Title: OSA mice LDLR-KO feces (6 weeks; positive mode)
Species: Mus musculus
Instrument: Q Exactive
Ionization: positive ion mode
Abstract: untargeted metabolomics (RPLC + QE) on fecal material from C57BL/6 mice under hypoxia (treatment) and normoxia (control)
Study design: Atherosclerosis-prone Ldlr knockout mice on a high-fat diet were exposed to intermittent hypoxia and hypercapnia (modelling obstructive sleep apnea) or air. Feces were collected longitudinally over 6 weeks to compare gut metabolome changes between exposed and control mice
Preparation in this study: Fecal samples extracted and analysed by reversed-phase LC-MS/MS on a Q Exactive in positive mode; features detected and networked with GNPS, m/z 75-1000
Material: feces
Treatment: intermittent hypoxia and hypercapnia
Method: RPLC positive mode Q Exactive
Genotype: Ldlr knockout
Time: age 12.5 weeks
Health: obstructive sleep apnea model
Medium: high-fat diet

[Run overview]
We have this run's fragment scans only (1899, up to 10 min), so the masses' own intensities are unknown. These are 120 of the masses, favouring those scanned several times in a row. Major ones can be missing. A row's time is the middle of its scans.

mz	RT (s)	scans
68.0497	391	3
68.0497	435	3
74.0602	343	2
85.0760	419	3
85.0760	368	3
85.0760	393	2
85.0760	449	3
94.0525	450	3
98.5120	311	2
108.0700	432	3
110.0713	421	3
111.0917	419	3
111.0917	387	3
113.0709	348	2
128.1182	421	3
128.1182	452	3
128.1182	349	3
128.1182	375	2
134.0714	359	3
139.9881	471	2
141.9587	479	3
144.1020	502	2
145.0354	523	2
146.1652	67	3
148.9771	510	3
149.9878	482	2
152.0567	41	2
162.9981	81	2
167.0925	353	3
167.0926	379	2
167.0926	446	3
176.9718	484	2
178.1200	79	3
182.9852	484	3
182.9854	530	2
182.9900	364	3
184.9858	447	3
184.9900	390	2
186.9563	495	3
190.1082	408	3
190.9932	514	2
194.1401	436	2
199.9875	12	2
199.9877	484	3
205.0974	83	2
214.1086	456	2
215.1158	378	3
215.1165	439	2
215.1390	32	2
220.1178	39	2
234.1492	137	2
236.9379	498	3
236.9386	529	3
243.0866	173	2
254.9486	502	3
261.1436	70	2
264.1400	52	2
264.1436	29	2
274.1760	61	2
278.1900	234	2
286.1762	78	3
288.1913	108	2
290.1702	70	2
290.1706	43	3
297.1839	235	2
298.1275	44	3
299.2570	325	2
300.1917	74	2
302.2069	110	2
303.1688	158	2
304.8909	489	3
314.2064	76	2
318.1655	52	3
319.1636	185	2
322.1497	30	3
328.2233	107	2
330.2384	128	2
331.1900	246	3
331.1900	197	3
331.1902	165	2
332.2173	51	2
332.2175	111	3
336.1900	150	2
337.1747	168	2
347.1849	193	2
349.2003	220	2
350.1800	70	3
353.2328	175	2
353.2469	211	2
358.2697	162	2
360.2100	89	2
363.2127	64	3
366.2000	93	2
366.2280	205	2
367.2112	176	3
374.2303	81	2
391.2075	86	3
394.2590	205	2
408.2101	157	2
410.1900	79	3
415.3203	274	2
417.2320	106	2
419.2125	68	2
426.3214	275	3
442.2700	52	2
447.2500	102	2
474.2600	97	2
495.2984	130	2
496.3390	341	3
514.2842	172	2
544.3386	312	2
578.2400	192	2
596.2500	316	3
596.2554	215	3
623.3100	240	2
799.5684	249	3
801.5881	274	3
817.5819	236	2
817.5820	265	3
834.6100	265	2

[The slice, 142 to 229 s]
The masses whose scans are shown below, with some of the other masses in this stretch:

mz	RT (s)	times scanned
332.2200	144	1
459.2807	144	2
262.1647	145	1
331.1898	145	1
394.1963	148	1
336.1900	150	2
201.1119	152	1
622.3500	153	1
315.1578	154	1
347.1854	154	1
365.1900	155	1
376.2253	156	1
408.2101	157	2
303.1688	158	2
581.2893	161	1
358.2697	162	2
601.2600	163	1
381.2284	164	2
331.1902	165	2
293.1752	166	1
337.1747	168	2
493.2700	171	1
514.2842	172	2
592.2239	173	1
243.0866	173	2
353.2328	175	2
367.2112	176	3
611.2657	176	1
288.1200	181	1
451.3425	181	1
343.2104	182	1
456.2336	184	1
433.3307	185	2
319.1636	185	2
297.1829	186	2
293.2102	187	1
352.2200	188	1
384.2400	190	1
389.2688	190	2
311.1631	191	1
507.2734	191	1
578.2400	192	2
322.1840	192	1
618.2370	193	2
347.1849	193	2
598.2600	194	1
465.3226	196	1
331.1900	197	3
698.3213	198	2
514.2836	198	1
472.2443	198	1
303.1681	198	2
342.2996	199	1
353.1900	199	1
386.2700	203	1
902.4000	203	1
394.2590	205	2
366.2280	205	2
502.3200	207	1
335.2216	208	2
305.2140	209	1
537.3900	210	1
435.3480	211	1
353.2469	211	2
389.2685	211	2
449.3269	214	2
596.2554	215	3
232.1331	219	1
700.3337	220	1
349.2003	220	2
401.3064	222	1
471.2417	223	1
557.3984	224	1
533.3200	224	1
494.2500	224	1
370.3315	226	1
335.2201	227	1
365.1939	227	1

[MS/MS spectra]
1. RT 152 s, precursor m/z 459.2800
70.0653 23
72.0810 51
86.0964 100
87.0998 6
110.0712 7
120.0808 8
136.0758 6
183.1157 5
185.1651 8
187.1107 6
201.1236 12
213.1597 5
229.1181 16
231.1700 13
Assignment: Best ion formula, uncertain: C21H39N4O7+.
Peak assignments:
m/z 231.1700 C11H23N2O3+
m/z 229.1181 C10H17N2O4+
m/z 213.1597 C11H21N2O2+
m/z 201.1236 C9H17N2O3+
m/z 185.1651 C10H21N2O+
m/z 183.1157 C14H15+
m/z 136.0758 C8H10NO+
m/z 120.0808 C8H10N+
m/z 110.0712 C5H8N3+
m/z 86.0964 C5H12N+
m/z 72.0810 C4H10N+
m/z 70.0653 C4H8N+

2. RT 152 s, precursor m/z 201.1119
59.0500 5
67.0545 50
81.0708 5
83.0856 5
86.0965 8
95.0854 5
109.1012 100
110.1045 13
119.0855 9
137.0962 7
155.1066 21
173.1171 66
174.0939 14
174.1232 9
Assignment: Tentatively Camphoric acid, CC1(C(=O)O)CCC(C(=O)O)C1(C)C (C10H16O4, [M+H]+).
Peak assignments:
m/z 173.1171 C9H17O3+ (loss of CO)
m/z 155.1066 C9H15O2+ (loss of CH2O2)
m/z 137.0962 C9H13O+ (loss of CH2O2 + H2O)
m/z 119.0855 C9H11+
m/z 109.1012 C8H13+ (loss of C2H4O4)
m/z 95.0854 C7H11+ (loss of C3H6O4)
m/z 83.0856 C6H11+ (loss of C4H6O4)
m/z 81.0708 C6H9+ (loss of C4H8O4)
m/z 67.0545 C5H7+ (loss of C5H10O4)
m/z 59.0500 C3H7O+ (loss of C7H10O3)
Ranked candidates for C10H16O4 [M+H]+:
Camphoric acid, CC1(C(=O)O)CCC(C(=O)O)C1(C)C 62%
none of these 38%

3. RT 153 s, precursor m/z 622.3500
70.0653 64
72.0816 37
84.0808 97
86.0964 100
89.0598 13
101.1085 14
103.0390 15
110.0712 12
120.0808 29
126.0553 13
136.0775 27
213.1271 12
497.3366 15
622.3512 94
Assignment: Low-mass fragments fit 120.0808 C8H10N+, 103.0390 C4H7O3+, 101.1085 C5H13N2+, 89.0598 C4H9O2+, 86.0964 C5H12N+, 84.0808 C5H10N+, 72.0816 C4H10N+, 70.0653 C4H8N+. Possible markers: 120.0808 (phenylalanine immonium), 86.0964 (leucine or isoleucine immonium), 84.0808 (lysine or pipecolate immonium). Formula: undetermined. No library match.

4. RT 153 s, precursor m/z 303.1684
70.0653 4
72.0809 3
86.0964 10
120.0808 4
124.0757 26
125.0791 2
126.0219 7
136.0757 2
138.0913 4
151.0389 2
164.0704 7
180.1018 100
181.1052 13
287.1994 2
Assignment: Best ion formula, uncertain: C17H23N2O3+.
Peak assignments:
m/z 180.1018 C10H14NO2+ (loss of C7H9NO)
m/z 164.0704 C9H10NO2+ (loss of C8H13NO)
m/z 124.0757 C7H10NO+ (loss of C10H13NO2)
m/z 86.0964 C5H12N+

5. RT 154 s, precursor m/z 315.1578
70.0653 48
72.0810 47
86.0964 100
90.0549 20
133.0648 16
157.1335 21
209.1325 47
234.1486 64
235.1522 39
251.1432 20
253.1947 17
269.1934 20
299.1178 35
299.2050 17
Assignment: Neutral losses: CH2O2 + H2O to 251.1432. Low-mass fragments fit 90.0549 C3H8NO2+, 86.0964 C5H12N+, 72.0810 C4H10N+, 70.0653 C4H8N+. Possible markers: 86.0964 (leucine or isoleucine immonium), 70.0653 (proline immonium). Formula: undetermined. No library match.

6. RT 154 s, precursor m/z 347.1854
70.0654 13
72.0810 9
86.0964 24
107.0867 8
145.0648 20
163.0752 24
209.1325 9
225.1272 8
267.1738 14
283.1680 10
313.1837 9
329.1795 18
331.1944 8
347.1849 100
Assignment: Neutral losses: CH2O2 + H2O to 283.1680. Low-mass fragments fit 107.0867 C8H11+, 86.0964 C5H12N+, 72.0810 C4H10N+, 70.0654 C4H8N+. Possible markers: 86.0964 (leucine or isoleucine immonium), 70.0654 (proline immonium). Candidate ion formulas, none certain: C21H23N4O+, score 0.14. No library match.

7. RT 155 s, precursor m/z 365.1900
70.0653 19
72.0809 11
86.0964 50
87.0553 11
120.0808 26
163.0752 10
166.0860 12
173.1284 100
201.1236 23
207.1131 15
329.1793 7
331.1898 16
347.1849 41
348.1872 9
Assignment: Low-mass fragments fit 120.0808 C8H10N+, 87.0553 C3H7N2O+, 86.0964 C5H12N+, 72.0809 C4H10N+, 70.0653 C4H8N+. Possible markers: 120.0808 (phenylalanine immonium), 86.0964 (leucine or isoleucine immonium), 70.0653 (proline immonium). Formula: undetermined. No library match.

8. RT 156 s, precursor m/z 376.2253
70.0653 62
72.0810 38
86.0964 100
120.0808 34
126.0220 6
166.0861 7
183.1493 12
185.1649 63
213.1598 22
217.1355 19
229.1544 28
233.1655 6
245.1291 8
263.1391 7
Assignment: C20H30N3O4+; most likely C20H29N3O4 as [M+H]+. No structure assigned.
Peak assignments:
m/z 263.1391 C14H19N2O3+ (loss of C6H11NO)
m/z 245.1291 C14H17N2O2+ (loss of C6H13NO2)
m/z 233.1655 C14H21N2O+ (loss of C6H9NO3)
m/z 229.1544 C11H21N2O3+ (loss of C9H9NO)
m/z 213.1598 C11H21N2O2+ (loss of C9H9NO2)
m/z 185.1649 C10H21N2O+ (loss of C10H9NO3)
m/z 183.1493 C10H19N2O+ (loss of C10H11NO3)
m/z 166.0861 C9H12NO2+
m/z 120.0808 C8H10N+
m/z 86.0964 C5H12N+
m/z 72.0810 C4H10N+
m/z 70.0653 C4H8N+

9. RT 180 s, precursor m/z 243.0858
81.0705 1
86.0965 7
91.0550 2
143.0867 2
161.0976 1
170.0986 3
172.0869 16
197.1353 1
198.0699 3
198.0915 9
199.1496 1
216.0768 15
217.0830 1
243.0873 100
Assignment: Tentatively lumichrome, Cc1cc2nc3[nH]c(=O)[nH]c(=O)c3nc2cc1C (C12H10N4O2, [M+H]+).
Peak assignments:
m/z 243.0873 precursor
m/z 216.0768 C11H10N3O2+ (loss of HCN)
m/z 198.0915 C11H10N4+•
m/z 172.0869 C10H10N3+ (loss of C2HNO2)
m/z 91.0550 C7H7+ (loss of C5H4N4O2)
Ranked candidates for C12H10N4O2 [M+H]+:
lumichrome, Cc1cc2nc3[nH]c(=O)[nH]c(=O)c3nc2cc1C 58%
6,9-dimethyl-1H-benzo[g]pteridine-2,4-dione, Cc1ccc(C)c2nc3c(=O)[nH]c(=O)[nH]c3nc12 6%
Cc1cc2nc3[nH]c(=O)c(=O)[nH]c3nc2cc1C 4%
none of these 32%

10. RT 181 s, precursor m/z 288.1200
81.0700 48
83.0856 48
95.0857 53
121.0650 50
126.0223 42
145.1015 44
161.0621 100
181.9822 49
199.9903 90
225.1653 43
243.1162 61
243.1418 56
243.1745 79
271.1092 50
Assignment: Low-mass fragments fit 145.1015 C11H13+, 95.0857 C7H11+, 83.0856 C6H11+, 81.0700 C6H9+. Formula: undetermined. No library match.

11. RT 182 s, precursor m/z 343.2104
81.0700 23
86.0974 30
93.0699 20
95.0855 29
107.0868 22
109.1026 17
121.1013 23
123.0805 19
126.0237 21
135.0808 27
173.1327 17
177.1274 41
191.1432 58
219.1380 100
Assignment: Low-mass fragments fit 173.1327 C13H17+, 121.1013 C9H13+, 107.0868 C8H11+, 95.0855 C7H11+, 93.0699 C7H9+, 86.0974 C5H12N+, 81.0700 C6H9+. Possible markers: 86.0974 (leucine or isoleucine immonium). Formula: undetermined. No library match.

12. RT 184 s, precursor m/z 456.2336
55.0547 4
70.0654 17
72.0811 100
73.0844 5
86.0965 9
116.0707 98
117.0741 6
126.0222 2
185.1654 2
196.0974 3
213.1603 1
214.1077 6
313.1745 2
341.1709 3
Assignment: Low-mass fragments fit 116.0707 C5H10NO2+, 86.0965 C5H12N+, 72.0811 C4H10N+, 70.0654 C4H8N+. Possible markers: 70.0654 (proline immonium). Candidate ion formulas, none certain: C21H34N3O8+, score 0.17. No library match.

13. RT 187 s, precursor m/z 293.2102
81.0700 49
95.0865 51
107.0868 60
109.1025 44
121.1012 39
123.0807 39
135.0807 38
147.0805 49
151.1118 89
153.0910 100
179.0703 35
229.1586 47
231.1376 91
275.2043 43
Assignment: Low-mass fragments fit 121.1012 C9H13+, 107.0868 C8H11+, 95.0865 C7H11+, 81.0700 C6H9+. Formula: undetermined. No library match.

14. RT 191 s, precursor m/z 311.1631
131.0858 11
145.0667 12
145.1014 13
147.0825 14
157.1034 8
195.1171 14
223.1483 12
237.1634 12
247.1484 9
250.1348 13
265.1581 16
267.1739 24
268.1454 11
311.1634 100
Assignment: Neutral losses: CO2 to 267.1739, CH2O2 to 265.1581, CH2O2 + H2O to 247.1484, C2H2O3 to 237.1634. Candidate ion formulas, none certain: C20H23O3+, score 0.87. If C20H23O3+: fragments: 267.1739 C19H23O+, 265.1581 C19H21O+, 247.1484 C19H19+, 237.1634 C18H21+, 223.1483 C17H19+, 195.1171 C15H15+, 145.1014 C11H13+, 131.0858 C10H11+. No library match. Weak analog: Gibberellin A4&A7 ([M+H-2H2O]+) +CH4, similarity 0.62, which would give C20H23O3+.

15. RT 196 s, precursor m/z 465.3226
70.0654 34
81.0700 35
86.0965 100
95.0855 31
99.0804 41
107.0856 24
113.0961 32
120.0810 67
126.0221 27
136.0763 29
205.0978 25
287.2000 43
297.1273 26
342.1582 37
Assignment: Low-mass fragments fit 120.0810 C8H10N+, 107.0856 C8H11+, 95.0855 C7H11+, 86.0965 C5H12N+, 81.0700 C6H9+, 70.0654 C4H8N+. Possible markers: 120.0810 (phenylalanine immonium), 86.0965 (leucine or isoleucine immonium), 70.0654 (proline immonium). Formula: undetermined. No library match.

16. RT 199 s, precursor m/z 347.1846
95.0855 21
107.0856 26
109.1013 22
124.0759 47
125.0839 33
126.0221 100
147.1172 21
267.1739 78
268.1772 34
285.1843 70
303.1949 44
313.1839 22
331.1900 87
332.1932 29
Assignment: The ion is C20H27O5+. A better scan would help confirm this.

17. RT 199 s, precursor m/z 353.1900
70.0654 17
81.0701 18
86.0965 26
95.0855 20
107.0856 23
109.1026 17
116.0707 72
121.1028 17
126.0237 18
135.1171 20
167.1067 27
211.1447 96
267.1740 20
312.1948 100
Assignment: Low-mass fragments fit 135.1171 C10H15+, 116.0707 C5H10NO2+, 107.0856 C8H11+, 95.0855 C7H11+, 86.0965 C5H12N+, 81.0701 C6H9+, 70.0654 C4H8N+. Possible markers: 86.0965 (leucine or isoleucine immonium), 70.0654 (proline immonium). Formula: undetermined. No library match.

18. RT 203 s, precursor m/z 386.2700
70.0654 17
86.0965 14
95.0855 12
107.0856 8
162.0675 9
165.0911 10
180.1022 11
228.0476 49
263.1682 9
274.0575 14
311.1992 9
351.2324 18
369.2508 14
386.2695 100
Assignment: Best ion formula, uncertain: C24H36NO3+. A better scan would help confirm this.
Peak assignments:
m/z 386.2695 precursor
m/z 351.2324 C24H31O2+ (loss of H2O + NH3)
m/z 311.1992 C21H27O2+ (loss of C3H9NO)
m/z 180.1022 C10H14NO2+
m/z 165.0911 C10H13O2+
m/z 162.0675 C10H10O2+•
m/z 107.0856 C8H11+
m/z 95.0855 C7H11+
m/z 86.0965 C5H12N+
m/z 70.0654 C4H8N+

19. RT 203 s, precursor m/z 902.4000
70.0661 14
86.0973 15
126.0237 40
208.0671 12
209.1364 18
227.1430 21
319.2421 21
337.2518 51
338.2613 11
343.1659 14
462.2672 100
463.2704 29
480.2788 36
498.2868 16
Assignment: Low-mass fragments fit 86.0973 C5H12N+, 70.0661 C4H8N+. Formula: undetermined. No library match.

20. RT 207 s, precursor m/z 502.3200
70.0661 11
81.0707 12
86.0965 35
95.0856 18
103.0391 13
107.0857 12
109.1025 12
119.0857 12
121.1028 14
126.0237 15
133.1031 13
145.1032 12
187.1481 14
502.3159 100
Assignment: Low-mass fragments fit 119.0857 C9H11+, 107.0857 C8H11+, 103.0391 C4H7O3+, 95.0856 C7H11+, 86.0965 C5H12N+, 81.0707 C6H9+, 70.0661 C4H8N+. Possible markers: 86.0965 (leucine or isoleucine immonium), 70.0661 (proline immonium). Formula: undetermined. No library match.

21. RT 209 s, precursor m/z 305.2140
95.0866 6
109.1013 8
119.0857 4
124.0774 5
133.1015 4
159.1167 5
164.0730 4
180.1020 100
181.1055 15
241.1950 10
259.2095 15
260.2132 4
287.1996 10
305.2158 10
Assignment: Neutral losses: CH2O2 to 259.2095. Low-mass fragments fit 95.0866 C7H11+. Formula: undetermined. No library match.

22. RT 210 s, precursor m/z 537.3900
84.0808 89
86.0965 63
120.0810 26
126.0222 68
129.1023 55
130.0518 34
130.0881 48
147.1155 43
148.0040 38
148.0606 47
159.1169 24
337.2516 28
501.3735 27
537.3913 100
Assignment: C30H53N2O6+; most likely C30H52N2O6 as [M+H]+. No structure assigned. Class: Steroids and steroid derivatives.
Peak assignments:
m/z 537.3913 precursor
m/z 159.1169 C12H15+
m/z 148.0606 C5H10NO4+
m/z 130.0518 C8H6N2+•
m/z 129.1023 C6H13N2O+
m/z 120.0810 C8H10N+
m/z 86.0965 C5H12N+
m/z 84.0808 C5H10N+
Ranked candidates for C30H52N2O6 [M+H]+:
Lys-CA, CC(CCC(=O)NC(CCCCN)C(=O)O)C1CCC2C3C(O)CC4CC(O)CCC4(C)C3CC(O)C12C 10%
Lys-bMCA, CC(CCC(=O)NC(CCCCN)C(=O)O)C1CCC2C3C(O)C(O)C4CC(O)CCC4(C)C3CCC12C (in silico) 6%
none of these 84%

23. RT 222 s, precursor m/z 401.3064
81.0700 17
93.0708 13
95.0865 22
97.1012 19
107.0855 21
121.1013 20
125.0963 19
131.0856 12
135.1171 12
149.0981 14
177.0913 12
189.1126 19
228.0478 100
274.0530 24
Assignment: Low-mass fragments fit 135.1171 C10H15+, 131.0856 C10H11+, 121.1013 C9H13+, 107.0855 C8H11+, 97.1012 C7H13+, 95.0865 C7H11+, 93.0708 C7H9+, 81.0700 C6H9+. Formula: undetermined. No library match.

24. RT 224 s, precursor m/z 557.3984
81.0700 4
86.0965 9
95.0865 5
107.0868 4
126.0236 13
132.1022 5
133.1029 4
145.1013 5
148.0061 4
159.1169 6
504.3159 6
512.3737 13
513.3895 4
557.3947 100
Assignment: Low-mass fragments fit 159.1169 C12H15+, 145.1013 C11H13+, 95.0865 C7H11+, 86.0965 C5H12N+, 81.0700 C6H9+. Possible markers: 86.0965 (leucine or isoleucine immonium). Formula: undetermined. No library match.

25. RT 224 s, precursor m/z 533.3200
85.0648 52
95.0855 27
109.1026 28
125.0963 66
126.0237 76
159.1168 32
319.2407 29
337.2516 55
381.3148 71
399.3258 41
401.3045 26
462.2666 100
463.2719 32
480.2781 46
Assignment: Low-mass fragments fit 159.1168 C12H15+, 95.0855 C7H11+. Formula: undetermined. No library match.

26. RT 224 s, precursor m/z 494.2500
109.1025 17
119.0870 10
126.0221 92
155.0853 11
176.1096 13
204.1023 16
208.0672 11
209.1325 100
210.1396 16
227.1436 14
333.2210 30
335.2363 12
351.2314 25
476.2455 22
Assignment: Low-mass fragments fit 155.0853 C12H11+. Formula: undetermined. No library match.

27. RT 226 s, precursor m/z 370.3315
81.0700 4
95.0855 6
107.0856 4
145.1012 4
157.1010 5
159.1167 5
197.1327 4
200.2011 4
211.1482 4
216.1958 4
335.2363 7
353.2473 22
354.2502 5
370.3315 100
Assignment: Low-mass fragments fit 159.1167 C12H15+, 157.1010 C12H13+, 145.1012 C11H13+, 107.0856 C8H11+, 95.0855 C7H11+, 81.0700 C6H9+. Formula: undetermined. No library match.

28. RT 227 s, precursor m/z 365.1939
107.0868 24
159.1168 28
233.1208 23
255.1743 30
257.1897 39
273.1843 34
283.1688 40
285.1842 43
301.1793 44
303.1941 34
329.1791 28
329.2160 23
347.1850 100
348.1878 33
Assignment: C20H29O6+; most likely C20H28O6 as [M+H]+. No structure assigned.
Peak assignments:
m/z 347.1850 C20H27O5+ (loss of H2O)
m/z 303.1941 C19H27O3+ (loss of CH2O3)
m/z 301.1793 C19H25O3+ (loss of CH2O2 + H2O)
m/z 285.1842 C19H25O2+ (loss of CH4O4)
m/z 283.1688 C19H23O2+
m/z 273.1843 C18H25O2+ (loss of C2H4O4)
m/z 257.1897 C18H25O+ (loss of C2H4O5)
m/z 255.1743 C18H23O+ (loss of C2H6O5)
m/z 159.1168 C12H15+

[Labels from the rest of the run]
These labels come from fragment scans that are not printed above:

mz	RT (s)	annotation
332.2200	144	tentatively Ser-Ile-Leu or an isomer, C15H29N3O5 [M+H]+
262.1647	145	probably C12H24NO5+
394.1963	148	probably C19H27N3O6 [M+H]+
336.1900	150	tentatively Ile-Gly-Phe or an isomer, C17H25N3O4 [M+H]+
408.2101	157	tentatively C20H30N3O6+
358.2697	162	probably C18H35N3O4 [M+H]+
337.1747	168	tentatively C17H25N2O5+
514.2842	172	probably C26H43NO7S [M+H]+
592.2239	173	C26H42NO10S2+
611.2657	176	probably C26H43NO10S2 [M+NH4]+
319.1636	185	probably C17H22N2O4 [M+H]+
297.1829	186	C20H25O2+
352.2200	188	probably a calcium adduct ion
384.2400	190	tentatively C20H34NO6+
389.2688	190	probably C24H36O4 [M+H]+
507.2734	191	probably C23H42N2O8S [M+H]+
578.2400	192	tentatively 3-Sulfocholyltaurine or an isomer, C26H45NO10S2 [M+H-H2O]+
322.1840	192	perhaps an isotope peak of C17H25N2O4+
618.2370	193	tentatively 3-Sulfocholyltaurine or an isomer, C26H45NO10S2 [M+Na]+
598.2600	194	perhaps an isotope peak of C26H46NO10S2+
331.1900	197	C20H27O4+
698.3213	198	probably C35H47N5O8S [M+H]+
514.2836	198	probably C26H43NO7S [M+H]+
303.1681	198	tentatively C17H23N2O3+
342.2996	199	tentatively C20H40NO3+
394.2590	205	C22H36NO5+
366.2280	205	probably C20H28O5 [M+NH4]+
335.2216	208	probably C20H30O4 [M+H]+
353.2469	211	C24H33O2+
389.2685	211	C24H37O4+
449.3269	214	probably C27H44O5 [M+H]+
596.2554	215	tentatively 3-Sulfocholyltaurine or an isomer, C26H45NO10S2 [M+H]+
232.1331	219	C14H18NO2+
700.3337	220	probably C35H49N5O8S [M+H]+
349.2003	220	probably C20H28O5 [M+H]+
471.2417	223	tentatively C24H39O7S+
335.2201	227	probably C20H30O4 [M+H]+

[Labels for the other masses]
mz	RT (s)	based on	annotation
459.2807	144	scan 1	tentatively C21H39N4O7+
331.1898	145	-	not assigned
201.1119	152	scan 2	tentatively Camphoric acid, C10H16O4 [M+H]+
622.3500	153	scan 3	not assigned
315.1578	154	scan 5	not assigned
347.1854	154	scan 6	not assigned
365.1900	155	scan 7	not assigned
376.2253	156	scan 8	probably C20H29N3O4 [M+H]+
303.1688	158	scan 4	tentatively C17H23N2O3+
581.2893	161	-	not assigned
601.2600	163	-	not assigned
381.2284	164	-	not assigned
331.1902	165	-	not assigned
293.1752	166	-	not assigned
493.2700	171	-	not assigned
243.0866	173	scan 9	tentatively lumichrome, C12H10N4O2 [M+H]+
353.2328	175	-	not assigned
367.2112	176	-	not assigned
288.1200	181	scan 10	not assigned
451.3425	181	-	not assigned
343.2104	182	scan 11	not assigned
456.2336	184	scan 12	not assigned
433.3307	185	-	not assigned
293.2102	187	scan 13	not assigned
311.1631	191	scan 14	not assigned
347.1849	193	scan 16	probably C20H27O5+
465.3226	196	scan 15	not assigned
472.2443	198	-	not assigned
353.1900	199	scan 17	not assigned
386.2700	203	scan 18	tentatively C24H36NO3+
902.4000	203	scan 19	not assigned
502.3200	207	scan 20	not assigned
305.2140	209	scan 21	not assigned
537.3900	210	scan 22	probably C30H52N2O6 [M+H]+
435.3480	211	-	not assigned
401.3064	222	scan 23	not assigned
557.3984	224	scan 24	not assigned
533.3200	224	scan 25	not assigned
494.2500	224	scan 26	not assigned
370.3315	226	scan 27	not assigned
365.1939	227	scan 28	probably C20H28O6 [M+H]+